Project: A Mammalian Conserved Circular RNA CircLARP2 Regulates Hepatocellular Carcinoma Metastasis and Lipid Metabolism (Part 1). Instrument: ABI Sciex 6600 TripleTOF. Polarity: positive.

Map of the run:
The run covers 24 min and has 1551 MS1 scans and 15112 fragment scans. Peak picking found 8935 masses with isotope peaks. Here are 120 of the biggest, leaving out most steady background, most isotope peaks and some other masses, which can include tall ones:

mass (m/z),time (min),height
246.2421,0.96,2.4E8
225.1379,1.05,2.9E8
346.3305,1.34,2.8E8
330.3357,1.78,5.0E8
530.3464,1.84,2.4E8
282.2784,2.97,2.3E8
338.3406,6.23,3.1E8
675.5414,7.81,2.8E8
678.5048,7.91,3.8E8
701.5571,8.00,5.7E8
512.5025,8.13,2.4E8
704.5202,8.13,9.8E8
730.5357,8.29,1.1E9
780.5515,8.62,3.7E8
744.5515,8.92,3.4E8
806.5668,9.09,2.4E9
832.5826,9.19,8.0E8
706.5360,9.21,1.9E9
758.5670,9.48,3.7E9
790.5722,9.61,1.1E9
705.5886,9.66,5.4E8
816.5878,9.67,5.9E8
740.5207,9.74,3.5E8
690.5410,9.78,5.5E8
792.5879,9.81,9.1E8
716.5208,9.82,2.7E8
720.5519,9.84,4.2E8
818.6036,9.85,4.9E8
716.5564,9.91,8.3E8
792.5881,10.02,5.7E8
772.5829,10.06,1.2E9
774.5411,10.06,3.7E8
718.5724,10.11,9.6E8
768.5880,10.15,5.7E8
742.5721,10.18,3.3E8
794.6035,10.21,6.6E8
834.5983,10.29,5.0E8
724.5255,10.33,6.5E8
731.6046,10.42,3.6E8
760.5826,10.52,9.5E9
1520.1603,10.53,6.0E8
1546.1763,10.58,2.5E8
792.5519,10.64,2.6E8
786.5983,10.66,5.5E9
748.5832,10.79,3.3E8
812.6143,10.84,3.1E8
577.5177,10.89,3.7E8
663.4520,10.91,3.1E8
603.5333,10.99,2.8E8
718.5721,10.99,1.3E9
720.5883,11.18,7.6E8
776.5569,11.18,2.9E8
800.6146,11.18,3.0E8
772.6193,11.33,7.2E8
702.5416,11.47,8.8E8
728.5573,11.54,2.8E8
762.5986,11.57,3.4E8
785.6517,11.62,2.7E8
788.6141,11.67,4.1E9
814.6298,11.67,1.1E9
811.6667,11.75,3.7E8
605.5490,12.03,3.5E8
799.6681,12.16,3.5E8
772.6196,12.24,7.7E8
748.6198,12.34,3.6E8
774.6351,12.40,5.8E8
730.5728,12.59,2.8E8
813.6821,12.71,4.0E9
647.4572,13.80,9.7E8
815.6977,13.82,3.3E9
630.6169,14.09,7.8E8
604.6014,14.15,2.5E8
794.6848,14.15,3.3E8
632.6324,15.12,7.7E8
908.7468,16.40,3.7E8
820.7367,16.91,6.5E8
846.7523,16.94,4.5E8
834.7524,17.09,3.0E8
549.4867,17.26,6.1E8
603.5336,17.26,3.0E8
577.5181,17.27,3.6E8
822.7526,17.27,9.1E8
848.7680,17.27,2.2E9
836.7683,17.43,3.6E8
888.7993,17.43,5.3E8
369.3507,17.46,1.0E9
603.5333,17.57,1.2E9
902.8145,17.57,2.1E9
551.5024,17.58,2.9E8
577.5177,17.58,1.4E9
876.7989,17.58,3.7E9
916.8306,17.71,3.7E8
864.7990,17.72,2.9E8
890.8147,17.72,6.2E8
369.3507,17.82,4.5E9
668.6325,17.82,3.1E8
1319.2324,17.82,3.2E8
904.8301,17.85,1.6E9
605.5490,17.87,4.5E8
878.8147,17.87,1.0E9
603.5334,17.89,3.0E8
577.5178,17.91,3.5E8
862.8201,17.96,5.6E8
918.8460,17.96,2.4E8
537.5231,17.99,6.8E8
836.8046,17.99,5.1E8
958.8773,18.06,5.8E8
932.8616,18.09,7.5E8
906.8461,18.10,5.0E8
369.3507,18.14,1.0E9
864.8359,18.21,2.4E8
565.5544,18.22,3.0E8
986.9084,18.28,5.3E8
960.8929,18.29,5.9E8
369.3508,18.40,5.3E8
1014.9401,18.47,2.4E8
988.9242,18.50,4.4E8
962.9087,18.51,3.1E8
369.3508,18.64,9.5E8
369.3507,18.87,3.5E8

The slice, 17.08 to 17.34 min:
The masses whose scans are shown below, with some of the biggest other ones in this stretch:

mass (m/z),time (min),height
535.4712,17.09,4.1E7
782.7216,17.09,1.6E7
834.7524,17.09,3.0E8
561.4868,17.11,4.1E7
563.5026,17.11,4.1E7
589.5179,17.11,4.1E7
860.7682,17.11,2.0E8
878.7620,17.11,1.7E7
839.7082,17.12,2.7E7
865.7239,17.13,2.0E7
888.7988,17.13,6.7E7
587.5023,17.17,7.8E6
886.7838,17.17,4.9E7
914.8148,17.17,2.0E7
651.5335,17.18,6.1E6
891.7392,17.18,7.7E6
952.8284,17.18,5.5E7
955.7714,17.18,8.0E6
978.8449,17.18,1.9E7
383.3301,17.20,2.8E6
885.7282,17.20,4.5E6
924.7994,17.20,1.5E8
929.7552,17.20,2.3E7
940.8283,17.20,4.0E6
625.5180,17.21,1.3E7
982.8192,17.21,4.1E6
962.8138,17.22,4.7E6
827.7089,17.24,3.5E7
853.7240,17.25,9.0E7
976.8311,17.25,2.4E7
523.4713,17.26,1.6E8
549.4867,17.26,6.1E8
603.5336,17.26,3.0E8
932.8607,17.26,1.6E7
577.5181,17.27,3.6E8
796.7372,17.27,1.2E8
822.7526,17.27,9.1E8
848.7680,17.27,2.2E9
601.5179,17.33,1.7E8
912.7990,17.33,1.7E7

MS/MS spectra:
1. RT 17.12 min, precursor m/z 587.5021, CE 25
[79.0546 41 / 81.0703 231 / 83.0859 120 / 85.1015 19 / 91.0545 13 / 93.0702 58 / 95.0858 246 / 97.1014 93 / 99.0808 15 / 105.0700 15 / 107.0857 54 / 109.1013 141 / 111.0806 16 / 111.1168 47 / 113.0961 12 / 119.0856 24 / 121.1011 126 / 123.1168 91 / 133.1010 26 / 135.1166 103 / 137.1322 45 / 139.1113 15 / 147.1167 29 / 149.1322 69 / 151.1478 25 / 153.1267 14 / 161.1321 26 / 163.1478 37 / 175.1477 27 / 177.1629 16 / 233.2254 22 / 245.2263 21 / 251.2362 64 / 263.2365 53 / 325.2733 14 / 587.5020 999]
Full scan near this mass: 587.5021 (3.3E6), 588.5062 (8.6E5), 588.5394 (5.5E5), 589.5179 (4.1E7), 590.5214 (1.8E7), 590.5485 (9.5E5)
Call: Ion formula C38H67O4+; adduct and structure open. Confidence 0.99. Likely class: Glycerolipids.
Peaks:
- 79.0546: C6H7+
- 81.0703: C6H9+
- 83.0859: C6H11+
- 85.1015: C6H13+
- 91.0545: C7H7+
- 93.0702: C7H9+
- 95.0858: C7H11+
- 97.1014: C7H13+
- 99.0808: C6H11O+
- 105.0700: C8H9+
- 107.0857: C8H11+
- 109.1013: C8H13+
- 111.0806: C7H11O+
- 111.1168: C8H15+
- 113.0961: C7H13O+
- 119.0856: C9H11+
- 121.1011: C9H13+
- 123.1168: C9H15+
- 133.1010: C10H13+
- 135.1166: C10H15+
- 137.1322: C10H17+
- 139.1113: C9H15O+
- 147.1167: C11H15+
- 149.1322: C11H17+
- 151.1478: C11H19+
- 153.1267: C10H17O+
- 161.1321: C12H17+
- 163.1478: C12H19+
- 175.1477: C13H19+
- 177.1629: C13H21+
- 245.2263: C18H29+
- 251.2362: C17H31O+
- 263.2365: C18H31O+
- 325.2733: C20H37O3+
- 587.5020: C38H67O4+ (precursor)

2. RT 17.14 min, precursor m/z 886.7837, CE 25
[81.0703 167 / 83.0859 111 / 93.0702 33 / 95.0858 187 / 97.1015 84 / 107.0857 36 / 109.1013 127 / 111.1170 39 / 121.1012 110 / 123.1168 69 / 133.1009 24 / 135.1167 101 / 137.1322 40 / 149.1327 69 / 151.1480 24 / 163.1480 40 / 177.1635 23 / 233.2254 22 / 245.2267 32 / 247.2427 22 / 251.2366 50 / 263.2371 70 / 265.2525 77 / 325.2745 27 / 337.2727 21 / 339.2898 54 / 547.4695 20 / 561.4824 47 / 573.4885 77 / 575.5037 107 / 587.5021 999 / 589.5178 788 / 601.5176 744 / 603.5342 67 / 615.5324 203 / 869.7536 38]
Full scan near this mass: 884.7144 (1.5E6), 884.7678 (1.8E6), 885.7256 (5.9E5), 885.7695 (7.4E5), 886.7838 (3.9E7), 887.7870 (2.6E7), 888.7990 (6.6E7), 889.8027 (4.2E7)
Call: Lipid: TG 53:4 (C56H100O6, [M+NH4]+). Only the total of carbons and double bonds is known.
Peaks:
- 81.0703: C6H9+
- 83.0859: C6H11+
- 95.0858: C7H11+
- 97.1015: C7H13+
- 109.1013: C8H13+
- 121.1012: C9H13+
- 123.1168: C9H15+
- 135.1167: C10H15+
- 149.1327: C11H17+
- 251.2366: C17H31O+
- 263.2371: C18H31O+
- 265.2525: C18H33O+
- 339.2898: C21H39O3+
- 573.4885: C37H65O4+
- 575.5037: C37H67O4+
- 587.5021: C38H67O4+
- 589.5178: C38H69O4+
- 601.5176: C39H69O4+
- 603.5342: C39H71O4+

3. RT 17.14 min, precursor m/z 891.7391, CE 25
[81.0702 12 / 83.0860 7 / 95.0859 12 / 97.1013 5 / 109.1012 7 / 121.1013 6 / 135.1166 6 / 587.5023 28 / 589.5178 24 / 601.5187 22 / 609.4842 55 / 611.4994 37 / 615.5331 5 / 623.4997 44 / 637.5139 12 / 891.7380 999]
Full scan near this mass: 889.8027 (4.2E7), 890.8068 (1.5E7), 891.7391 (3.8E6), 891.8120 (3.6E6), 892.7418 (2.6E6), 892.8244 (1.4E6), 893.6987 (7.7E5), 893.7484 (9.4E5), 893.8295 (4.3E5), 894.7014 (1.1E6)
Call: Appears at about the same time as scan 2, and the two masses fit one molecule, C56H100O6, as [M+NH4]+ there and [M+Na]+ here. The ion is then C56H100NaO6+.
Peaks:
- 81.0702: C6H9+
- 83.0860: C6H11+
- 95.0859: C7H11+
- 97.1013: C7H13+
- 109.1012: C8H13+
- 121.1013: C9H13+
- 135.1166: C10H15+
- 609.4842: C38H66NaO4+
- 611.4994: C38H68NaO4+
- 623.4997: C39H68NaO4+
- 891.7380: C56H100NaO6+ (precursor)

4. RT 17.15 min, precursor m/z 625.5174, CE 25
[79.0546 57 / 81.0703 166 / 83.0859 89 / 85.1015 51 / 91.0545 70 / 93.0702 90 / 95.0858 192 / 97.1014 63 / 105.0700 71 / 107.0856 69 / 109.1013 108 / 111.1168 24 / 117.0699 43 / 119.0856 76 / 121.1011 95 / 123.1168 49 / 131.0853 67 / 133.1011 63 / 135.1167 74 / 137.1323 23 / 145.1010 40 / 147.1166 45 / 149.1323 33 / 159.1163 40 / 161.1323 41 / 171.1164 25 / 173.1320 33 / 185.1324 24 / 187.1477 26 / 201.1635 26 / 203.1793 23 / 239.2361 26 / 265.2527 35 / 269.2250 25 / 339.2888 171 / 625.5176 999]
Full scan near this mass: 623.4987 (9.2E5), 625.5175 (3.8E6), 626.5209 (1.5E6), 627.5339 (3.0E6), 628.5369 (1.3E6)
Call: Ion formula C41H69O4+; adduct and structure open. Confidence 0.95. Likely class: Glycerolipids.
Peaks:
- 79.0546: C6H7+
- 81.0703: C6H9+
- 83.0859: C6H11+
- 85.1015: C6H13+
- 91.0545: C7H7+
- 93.0702: C7H9+
- 95.0858: C7H11+
- 97.1014: C7H13+
- 105.0700: C8H9+
- 107.0856: C8H11+
- 109.1013: C8H13+
- 111.1168: C8H15+
- 117.0699: C9H9+
- 119.0856: C9H11+
- 121.1011: C9H13+
- 123.1168: C9H15+
- 131.0853: C10H11+
- 133.1011: C10H13+
- 135.1167: C10H15+
- 137.1323: C10H17+
- 145.1010: C11H13+
- 147.1166: C11H15+
- 149.1323: C11H17+
- 159.1163: C12H15+
- 161.1323: C12H17+
- 171.1164: C13H15+
- 173.1320: C13H17+
- 185.1324: C14H17+
- 187.1477: C14H19+
- 201.1635: C15H21+
- 203.1793: C15H23+
- 265.2527: C18H33O+
- 339.2888: C21H39O3+
- 625.5176: C41H69O4+ (precursor)

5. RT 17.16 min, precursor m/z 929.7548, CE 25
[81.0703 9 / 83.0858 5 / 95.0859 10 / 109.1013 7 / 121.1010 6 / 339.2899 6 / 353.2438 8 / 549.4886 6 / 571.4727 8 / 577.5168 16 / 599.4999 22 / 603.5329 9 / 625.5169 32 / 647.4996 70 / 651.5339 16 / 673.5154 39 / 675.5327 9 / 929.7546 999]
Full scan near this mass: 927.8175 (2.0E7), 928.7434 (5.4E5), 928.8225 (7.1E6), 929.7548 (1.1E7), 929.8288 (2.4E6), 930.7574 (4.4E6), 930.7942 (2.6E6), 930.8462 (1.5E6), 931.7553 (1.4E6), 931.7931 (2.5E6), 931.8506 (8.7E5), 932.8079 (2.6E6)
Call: Ion formula probably C59H102NaO6+.
Peaks:
- 81.0703: C6H9+
- 83.0858: C6H11+
- 95.0859: C7H11+
- 109.1013: C8H13+
- 121.1010: C9H13+
- 339.2899: C21H39O3+
- 549.4886: C35H65O4+
- 571.4727: C37H63O4+
- 577.5168: C35H70NaO4+
- 599.4999: C37H68NaO4+
- 603.5329: C37H72NaO4+
- 625.5169: C39H70NaO4+
- 647.4996: C41H68NaO4+
- 673.5154: C43H70NaO4+
- 675.5327: C43H72NaO4+
- 929.7546: C59H102NaO6+ (precursor)

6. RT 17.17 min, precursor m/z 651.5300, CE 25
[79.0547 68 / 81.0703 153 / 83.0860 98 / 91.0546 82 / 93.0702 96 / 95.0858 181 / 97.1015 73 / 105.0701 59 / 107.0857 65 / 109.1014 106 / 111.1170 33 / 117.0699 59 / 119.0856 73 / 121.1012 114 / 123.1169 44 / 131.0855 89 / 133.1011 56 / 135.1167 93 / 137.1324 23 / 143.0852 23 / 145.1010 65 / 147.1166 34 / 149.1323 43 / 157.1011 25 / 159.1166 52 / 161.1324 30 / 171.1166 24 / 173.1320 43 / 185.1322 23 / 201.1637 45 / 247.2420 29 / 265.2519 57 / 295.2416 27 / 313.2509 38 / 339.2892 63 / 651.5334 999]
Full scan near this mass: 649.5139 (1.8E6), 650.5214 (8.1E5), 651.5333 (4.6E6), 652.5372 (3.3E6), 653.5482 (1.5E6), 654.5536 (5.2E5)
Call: Likely formula C43H72O5 ([M+H-H2O]+, ion C43H71O4+). Confidence 0.88. Likely class: Glycerolipids.
Peaks:
- 79.0547: C6H7+
- 81.0703: C6H9+
- 83.0860: C6H11+
- 91.0546: C7H7+
- 93.0702: C7H9+
- 95.0858: C7H11+
- 97.1015: C7H13+
- 105.0701: C8H9+
- 107.0857: C8H11+
- 109.1014: C8H13+
- 111.1170: C8H15+
- 117.0699: C9H9+
- 119.0856: C9H11+
- 121.1012: C9H13+
- 123.1169: C9H15+
- 131.0855: C10H11+
- 133.1011: C10H13+
- 135.1167: C10H15+
- 137.1324: C10H17+
- 143.0852: C11H11+
- 145.1010: C11H13+
- 147.1166: C11H15+
- 149.1323: C11H17+
- 157.1011: C12H13+
- 159.1166: C12H15+
- 161.1324: C12H17+
- 171.1166: C13H15+
- 173.1320: C13H17+
- 185.1322: C14H17+
- 201.1637: C15H21+
- 247.2420: C18H31+
- 265.2519: C18H33O+
- 295.2416: C22H31+
- 339.2892: C21H39O3+
- 651.5334: C43H71O4+ (precursor)

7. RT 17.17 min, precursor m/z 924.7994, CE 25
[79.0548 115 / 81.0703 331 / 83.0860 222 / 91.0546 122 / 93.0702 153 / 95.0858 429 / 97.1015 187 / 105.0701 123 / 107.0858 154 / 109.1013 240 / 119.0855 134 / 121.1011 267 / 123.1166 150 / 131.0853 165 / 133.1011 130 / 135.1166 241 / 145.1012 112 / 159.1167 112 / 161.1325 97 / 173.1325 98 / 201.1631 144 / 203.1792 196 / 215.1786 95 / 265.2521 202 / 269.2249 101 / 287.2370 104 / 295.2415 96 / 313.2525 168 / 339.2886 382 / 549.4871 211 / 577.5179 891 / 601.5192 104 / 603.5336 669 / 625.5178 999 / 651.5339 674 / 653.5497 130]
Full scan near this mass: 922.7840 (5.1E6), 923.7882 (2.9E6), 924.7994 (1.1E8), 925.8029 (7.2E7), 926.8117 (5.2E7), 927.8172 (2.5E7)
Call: Lipid: TG 56:6 (C59H102O6, [M+NH4]+).
Peaks:
- 79.0548: C6H7+
- 81.0703: C6H9+
- 83.0860: C6H11+
- 91.0546: C7H7+
- 93.0702: C7H9+
- 95.0858: C7H11+
- 97.1015: C7H13+
- 105.0701: C8H9+
- 107.0858: C8H11+
- 109.1013: C8H13+
- 119.0855: C9H11+
- 121.1011: C9H13+
- 123.1166: C9H15+
- 131.0853: C10H11+
- 133.1011: C10H13+
- 135.1166: C10H15+
- 145.1012: C11H13+
- 159.1167: C12H15+
- 161.1325: C12H17+
- 173.1325: C13H17+
- 201.1631: C15H21+
- 203.1792: C15H23+
- 265.2521: C18H33O+
- 287.2370: C20H31O+
- 295.2415: C22H31+
- 313.2525: C22H33O+
- 339.2886: C21H39O3+
- 549.4871: C35H65O4+
- 577.5179: C37H69O4+
- 601.5192: C39H69O4+
- 603.5336: C39H71O4+
- 625.5178: C41H69O4+
- 651.5339: C43H71O4+
- 653.5497: C43H73O4+

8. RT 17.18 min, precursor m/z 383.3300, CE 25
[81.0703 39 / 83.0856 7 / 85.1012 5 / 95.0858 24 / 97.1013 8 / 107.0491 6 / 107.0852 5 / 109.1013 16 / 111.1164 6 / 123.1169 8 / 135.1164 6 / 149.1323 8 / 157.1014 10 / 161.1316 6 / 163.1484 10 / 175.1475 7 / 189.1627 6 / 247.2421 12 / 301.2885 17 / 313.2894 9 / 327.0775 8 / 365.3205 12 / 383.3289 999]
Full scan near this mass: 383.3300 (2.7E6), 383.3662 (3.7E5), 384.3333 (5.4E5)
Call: Likely formula C27H42O ([M+H]+, ion C27H43O+). Confidence 0.77. Likely class: Steroids and steroid derivatives.
Structure candidates, most likely first:
- 3,5-cholestadien-7-one, CC(C)CCCC(C)C1CCC2C3C(=O)C=C4C=CCCC4(C)C3CCC12C as [M+H]+: 31%
- CC(C)CCCC(C)C1CCC2C3=CC=C4CC(=O)CCC4(C)C3CCC21C as [M+H]+: 13%
- 7-Oxocholesterol, CC(C)CCCC(C)C1CCC2C3C(=O)C=C4CC(O)CCC4(C)C3CCC12C as [M+H-H2O]+: 4%
- CC(C)CCCC(C)C1CCC2C3C(C=O)=C4C=CCCC4(C)C3CCC12C as [M+H]+: 4%
- not listed: 48%
Peaks:
- 81.0703: C6H9+
- 83.0856: C6H11+
- 85.1012: C6H13+
- 95.0858: C7H11+
- 97.1013: C7H13+
- 107.0491: C7H7O+
- 107.0852: C8H11+
- 109.1013: C8H13+
- 111.1164: C8H15+
- 123.1169: C9H15+
- 135.1164: C10H15+
- 149.1323: C11H17+
- 157.1014: C12H13+
- 163.1484: C12H19+
- 175.1475: C13H19+
- 247.2421: C18H31+
- 301.2885: C22H37+
- 313.2894: C23H37+
- 365.3205: C27H41+
- 383.3289: C27H43O+ (precursor)

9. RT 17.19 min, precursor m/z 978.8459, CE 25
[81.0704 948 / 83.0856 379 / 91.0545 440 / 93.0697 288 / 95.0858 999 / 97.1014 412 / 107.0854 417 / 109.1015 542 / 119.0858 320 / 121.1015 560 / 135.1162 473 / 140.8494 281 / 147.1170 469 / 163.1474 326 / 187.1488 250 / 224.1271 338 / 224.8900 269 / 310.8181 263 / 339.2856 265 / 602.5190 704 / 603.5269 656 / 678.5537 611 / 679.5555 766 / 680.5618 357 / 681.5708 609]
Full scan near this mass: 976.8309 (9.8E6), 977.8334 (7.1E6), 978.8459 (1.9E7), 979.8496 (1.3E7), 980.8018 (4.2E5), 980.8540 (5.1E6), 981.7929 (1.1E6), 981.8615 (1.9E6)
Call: Ion formula probably C63H112NO6+. This scan alone may not settle the call. Confidence 0.83.
Peaks:
- 81.0704: C6H9+
- 83.0856: C6H11+
- 91.0545: C7H7+
- 93.0697: C7H9+
- 95.0858: C7H11+
- 97.1014: C7H13+
- 107.0854: C8H11+
- 109.1015: C8H13+
- 119.0858: C9H11+
- 121.1015: C9H13+
- 135.1162: C10H15+
- 147.1170: C11H15+
- 163.1474: C12H19+
- 187.1488: C14H19+
- 679.5555: C44H73NO4+•
- 681.5708: C44H75NO4+•

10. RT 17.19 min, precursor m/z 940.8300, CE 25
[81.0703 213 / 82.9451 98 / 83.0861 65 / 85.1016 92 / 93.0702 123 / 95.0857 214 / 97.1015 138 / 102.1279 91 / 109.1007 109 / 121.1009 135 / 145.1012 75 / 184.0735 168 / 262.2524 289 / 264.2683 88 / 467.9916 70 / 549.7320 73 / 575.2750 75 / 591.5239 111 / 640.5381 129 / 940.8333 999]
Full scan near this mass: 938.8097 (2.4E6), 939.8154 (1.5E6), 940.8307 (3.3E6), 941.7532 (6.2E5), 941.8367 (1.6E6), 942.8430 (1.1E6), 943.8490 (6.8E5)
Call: Fragments with one fitting formula: 145.1012 C11H13+, 121.1009 C9H13+, 109.1007 C8H13+, 102.1279 C6H16N+, 97.1015 C7H13+, 95.0857 C7H11+, 93.0702 C7H9+, 85.1016 C6H13+, 83.0861 C6H11+, 81.0703 C6H9+. No confident formula. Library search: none.

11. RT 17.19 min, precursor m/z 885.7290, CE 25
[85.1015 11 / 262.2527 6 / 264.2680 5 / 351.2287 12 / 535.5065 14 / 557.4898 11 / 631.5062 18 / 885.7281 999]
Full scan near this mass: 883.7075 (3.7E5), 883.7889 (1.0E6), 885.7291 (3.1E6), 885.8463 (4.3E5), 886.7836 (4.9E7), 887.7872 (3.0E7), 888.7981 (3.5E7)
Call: Ion formula probably C57H98NaO5+. This ion alone may not settle the call. Confidence 0.81.
Peaks:
- 85.1015: C6H13+
- 351.2287: C22H32NaO2+
- 535.5065: C33H68NaO3+
- 557.4898: C35H66NaO3+
- 631.5062: C41H68NaO3+
- 885.7281: C57H98NaO5+ (precursor)

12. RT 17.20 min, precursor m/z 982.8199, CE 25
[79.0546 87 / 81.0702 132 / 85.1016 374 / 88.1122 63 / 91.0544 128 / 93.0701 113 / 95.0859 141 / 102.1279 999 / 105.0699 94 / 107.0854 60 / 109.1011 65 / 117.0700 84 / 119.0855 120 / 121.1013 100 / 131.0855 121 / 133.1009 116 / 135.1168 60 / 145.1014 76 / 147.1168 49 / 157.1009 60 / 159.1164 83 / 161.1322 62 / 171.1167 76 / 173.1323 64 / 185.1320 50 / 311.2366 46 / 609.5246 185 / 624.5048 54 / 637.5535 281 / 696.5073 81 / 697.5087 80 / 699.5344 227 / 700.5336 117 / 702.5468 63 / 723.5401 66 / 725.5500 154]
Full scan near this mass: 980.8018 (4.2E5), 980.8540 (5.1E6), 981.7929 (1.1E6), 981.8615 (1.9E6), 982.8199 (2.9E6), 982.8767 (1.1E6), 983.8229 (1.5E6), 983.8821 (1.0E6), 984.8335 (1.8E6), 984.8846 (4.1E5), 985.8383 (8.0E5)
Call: Ion formula probably C60H113KNO6+. This ion alone may not settle the call. Confidence 0.61.
Peaks:
- 79.0546: C6H7+
- 81.0702: C6H9+
- 85.1016: C6H13+
- 88.1122: C5H14N+
- 91.0544: C7H7+
- 93.0701: C7H9+
- 95.0859: C7H11+
- 102.1279: C6H16N+
- 105.0699: C8H9+
- 107.0854: C8H11+
- 109.1011: C8H13+
- 117.0700: C9H9+
- 119.0855: C9H11+
- 121.1013: C9H13+
- 131.0855: C10H11+
- 133.1009: C10H13+
- 135.1168: C10H15+
- 145.1014: C11H13+
- 147.1168: C11H15+
- 157.1009: C12H13+
- 159.1164: C12H15+
- 161.1322: C12H17+
- 171.1167: C13H15+
- 173.1323: C13H17+
- 185.1320: C14H17+
- 311.2366: C22H31O+
- 637.5535: C38H78KO4+
- 699.5344: C42H76KO5+
- 725.5500: C44H78KO5+

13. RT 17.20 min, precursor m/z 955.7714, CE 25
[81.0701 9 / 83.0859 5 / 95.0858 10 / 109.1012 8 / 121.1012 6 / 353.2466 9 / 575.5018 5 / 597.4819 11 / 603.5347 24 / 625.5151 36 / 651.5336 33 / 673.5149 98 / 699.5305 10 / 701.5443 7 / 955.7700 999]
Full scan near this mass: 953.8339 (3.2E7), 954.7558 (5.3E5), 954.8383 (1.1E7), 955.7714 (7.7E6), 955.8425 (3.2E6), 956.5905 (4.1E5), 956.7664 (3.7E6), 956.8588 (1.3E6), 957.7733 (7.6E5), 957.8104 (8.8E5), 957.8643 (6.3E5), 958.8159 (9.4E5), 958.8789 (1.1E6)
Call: Likely formula C61H104O6 ([M+Na]+, ion C61H104NaO6+). Confidence 0.98. Likely class: Glycerolipids.
Peaks:
- 81.0701: C6H9+
- 83.0859: C6H11+
- 95.0858: C7H11+
- 109.1012: C8H13+
- 121.1012: C9H13+
- 353.2466: C22H34NaO2+
- 575.5018: C35H68NaO4+
- 625.5151: C39H70NaO4+
- 673.5149: C43H70NaO4+
- 699.5305: C45H72NaO4+
- 955.7700: C61H104NaO6+ (precursor)

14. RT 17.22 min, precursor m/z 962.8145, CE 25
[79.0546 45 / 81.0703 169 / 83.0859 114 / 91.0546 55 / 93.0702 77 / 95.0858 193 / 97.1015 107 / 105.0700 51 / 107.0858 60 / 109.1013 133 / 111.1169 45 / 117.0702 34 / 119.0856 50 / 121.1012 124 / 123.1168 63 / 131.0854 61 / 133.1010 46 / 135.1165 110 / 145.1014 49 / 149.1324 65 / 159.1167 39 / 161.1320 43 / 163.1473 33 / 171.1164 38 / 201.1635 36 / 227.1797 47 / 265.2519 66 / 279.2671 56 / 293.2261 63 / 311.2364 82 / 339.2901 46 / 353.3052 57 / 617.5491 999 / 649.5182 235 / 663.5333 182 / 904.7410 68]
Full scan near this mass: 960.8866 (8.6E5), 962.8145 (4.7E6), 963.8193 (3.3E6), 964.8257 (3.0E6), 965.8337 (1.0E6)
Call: Ion formula C60H109NNaO6+; adduct and structure open. This ion alone may not settle the call. Confidence 0.91.
Peaks:
- 79.0546: C6H7+
- 81.0703: C6H9+
- 83.0859: C6H11+
- 91.0546: C7H7+
- 93.0702: C7H9+
- 95.0858: C7H11+
- 97.1015: C7H13+
- 105.0700: C8H9+
- 107.0858: C8H11+
- 109.1013: C8H13+
- 111.1169: C8H15+
- 119.0856: C9H11+
- 121.1012: C9H13+
- 123.1168: C9H15+
- 131.0854: C10H11+
- 133.1010: C10H13+
- 135.1165: C10H15+
- 145.1014: C11H13+
- 149.1324: C11H17+
- 161.1320: C12H17+
- 227.1797: C17H23+
- 265.2519: C18H33O+
- 293.2261: C22H29+
- 311.2364: C22H31O+
- 339.2901: C21H39O3+
- 353.3052: C22H41O3+
- 649.5182: C41H70NaO4+
- 663.5333: C42H72NaO4+

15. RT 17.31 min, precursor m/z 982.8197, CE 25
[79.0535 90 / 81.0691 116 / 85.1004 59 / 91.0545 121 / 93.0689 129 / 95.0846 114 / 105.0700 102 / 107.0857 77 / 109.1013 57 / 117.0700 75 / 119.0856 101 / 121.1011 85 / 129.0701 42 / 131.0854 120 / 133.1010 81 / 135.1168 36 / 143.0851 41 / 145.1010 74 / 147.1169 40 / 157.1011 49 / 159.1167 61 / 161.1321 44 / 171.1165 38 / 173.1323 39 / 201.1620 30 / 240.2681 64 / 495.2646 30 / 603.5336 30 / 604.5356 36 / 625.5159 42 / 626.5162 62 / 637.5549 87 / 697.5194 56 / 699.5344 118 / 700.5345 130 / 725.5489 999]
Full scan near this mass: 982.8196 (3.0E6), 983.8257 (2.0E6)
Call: Ion formula probably C60H113KNO6+. This ion alone may not settle the call. Confidence 0.75.
Peaks:
- 79.0535: C6H7+
- 81.0691: C6H9+
- 85.1004: C6H13+
- 91.0545: C7H7+
- 105.0700: C8H9+
- 107.0857: C8H11+
- 109.1013: C8H13+
- 117.0700: C9H9+
- 119.0856: C9H11+
- 121.1011: C9H13+
- 129.0701: C10H9+
- 131.0854: C10H11+
- 133.1010: C10H13+
- 143.0851: C11H11+
- 145.1010: C11H13+
- 147.1169: C11H15+
- 157.1011: C12H13+
- 159.1167: C12H15+
- 161.1321: C12H17+
- 240.2681: C16H34N+
- 625.5159: C36H74KO5+
- 637.5549: C38H78KO4+
- 697.5194: C42H74KO5+
- 699.5344: C42H76KO5+
- 725.5489: C44H78KO5+

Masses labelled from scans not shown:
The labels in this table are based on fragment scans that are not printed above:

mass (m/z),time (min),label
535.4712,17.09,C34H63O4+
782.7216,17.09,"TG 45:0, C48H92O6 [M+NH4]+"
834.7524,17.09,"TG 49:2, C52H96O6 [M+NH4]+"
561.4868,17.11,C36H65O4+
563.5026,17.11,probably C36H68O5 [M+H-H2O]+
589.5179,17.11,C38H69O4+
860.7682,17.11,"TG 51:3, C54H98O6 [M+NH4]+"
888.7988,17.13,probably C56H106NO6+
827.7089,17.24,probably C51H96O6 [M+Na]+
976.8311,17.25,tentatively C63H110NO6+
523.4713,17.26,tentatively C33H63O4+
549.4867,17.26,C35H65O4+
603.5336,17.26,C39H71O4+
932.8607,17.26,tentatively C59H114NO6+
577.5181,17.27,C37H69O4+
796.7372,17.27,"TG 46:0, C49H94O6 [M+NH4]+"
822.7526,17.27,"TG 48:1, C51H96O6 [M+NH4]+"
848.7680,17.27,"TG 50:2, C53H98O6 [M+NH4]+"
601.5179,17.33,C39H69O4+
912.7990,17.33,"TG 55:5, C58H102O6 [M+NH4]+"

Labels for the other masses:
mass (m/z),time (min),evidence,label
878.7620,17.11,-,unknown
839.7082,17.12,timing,probably [M+Na]+ of the molecule that gives 834.7524 (TG 49:2)
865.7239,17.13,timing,probably [M+Na]+ of the molecule that gives 860.7682 (TG 51:3)
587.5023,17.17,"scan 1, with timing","C38H67O4+, probably an in-source fragment of the molecule that gives 886.7838 (TG 53:4)"
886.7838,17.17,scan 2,"TG 53:4, C56H100O6 [M+NH4]+"
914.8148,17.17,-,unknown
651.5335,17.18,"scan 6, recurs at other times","probably C43H72O5 [M+H-H2O]+ (perhaps background, or a peak's tail)"
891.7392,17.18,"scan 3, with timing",probably [M+Na]+ of the molecule that gives 886.7838 (TG 53:4)
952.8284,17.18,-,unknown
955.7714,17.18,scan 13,probably C61H104O6 [M+Na]+
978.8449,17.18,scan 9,tentatively C63H112NO6+
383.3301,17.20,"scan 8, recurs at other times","probably C27H42O [M+H]+ (perhaps background, or a peak's tail)"
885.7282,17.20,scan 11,tentatively C57H98NaO5+
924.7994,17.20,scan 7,"TG 56:6, C59H102O6 [M+NH4]+"
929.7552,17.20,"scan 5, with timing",probably [M+Na]+ of the molecule that gives 924.7994 (TG 56:6)
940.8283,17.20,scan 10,unknown
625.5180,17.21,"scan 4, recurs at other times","C41H69O4+ (perhaps background, or a peak's tail)"
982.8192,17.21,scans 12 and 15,tentatively C60H113KNO6+
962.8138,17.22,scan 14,probably C60H109NNaO6+
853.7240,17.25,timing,probably [M+Na]+ of the molecule that gives 848.7680 (TG 50:2)

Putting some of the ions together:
- At 17.09 min, 2 masses probably come from one molecule, TG 49:2 (C52H96O6): 834.7524 [M+NH4]+ and 839.7082 [M+Na]+.
- At 17.11 min, 2 masses probably come from one molecule, TG 51:3 (C54H98O6): 860.7682 [M+NH4]+ and 865.7239 [M+Na]+.
- At 17.17 min, 3 masses probably come from one molecule, TG 53:4 (C56H100O6): 886.7838 [M+NH4]+, 891.7392 [M+Na]+ and 587.5023 fragment.
- At 17.20 min, 2 masses probably come from one molecule, TG 56:6 (C59H102O6): 924.7994 [M+NH4]+ and 929.7552 [M+Na]+.
- At 17.27 min, 2 masses probably come from one molecule, TG 50:2 (C53H98O6): 848.7680 [M+NH4]+ and 853.7240 [M+Na]+.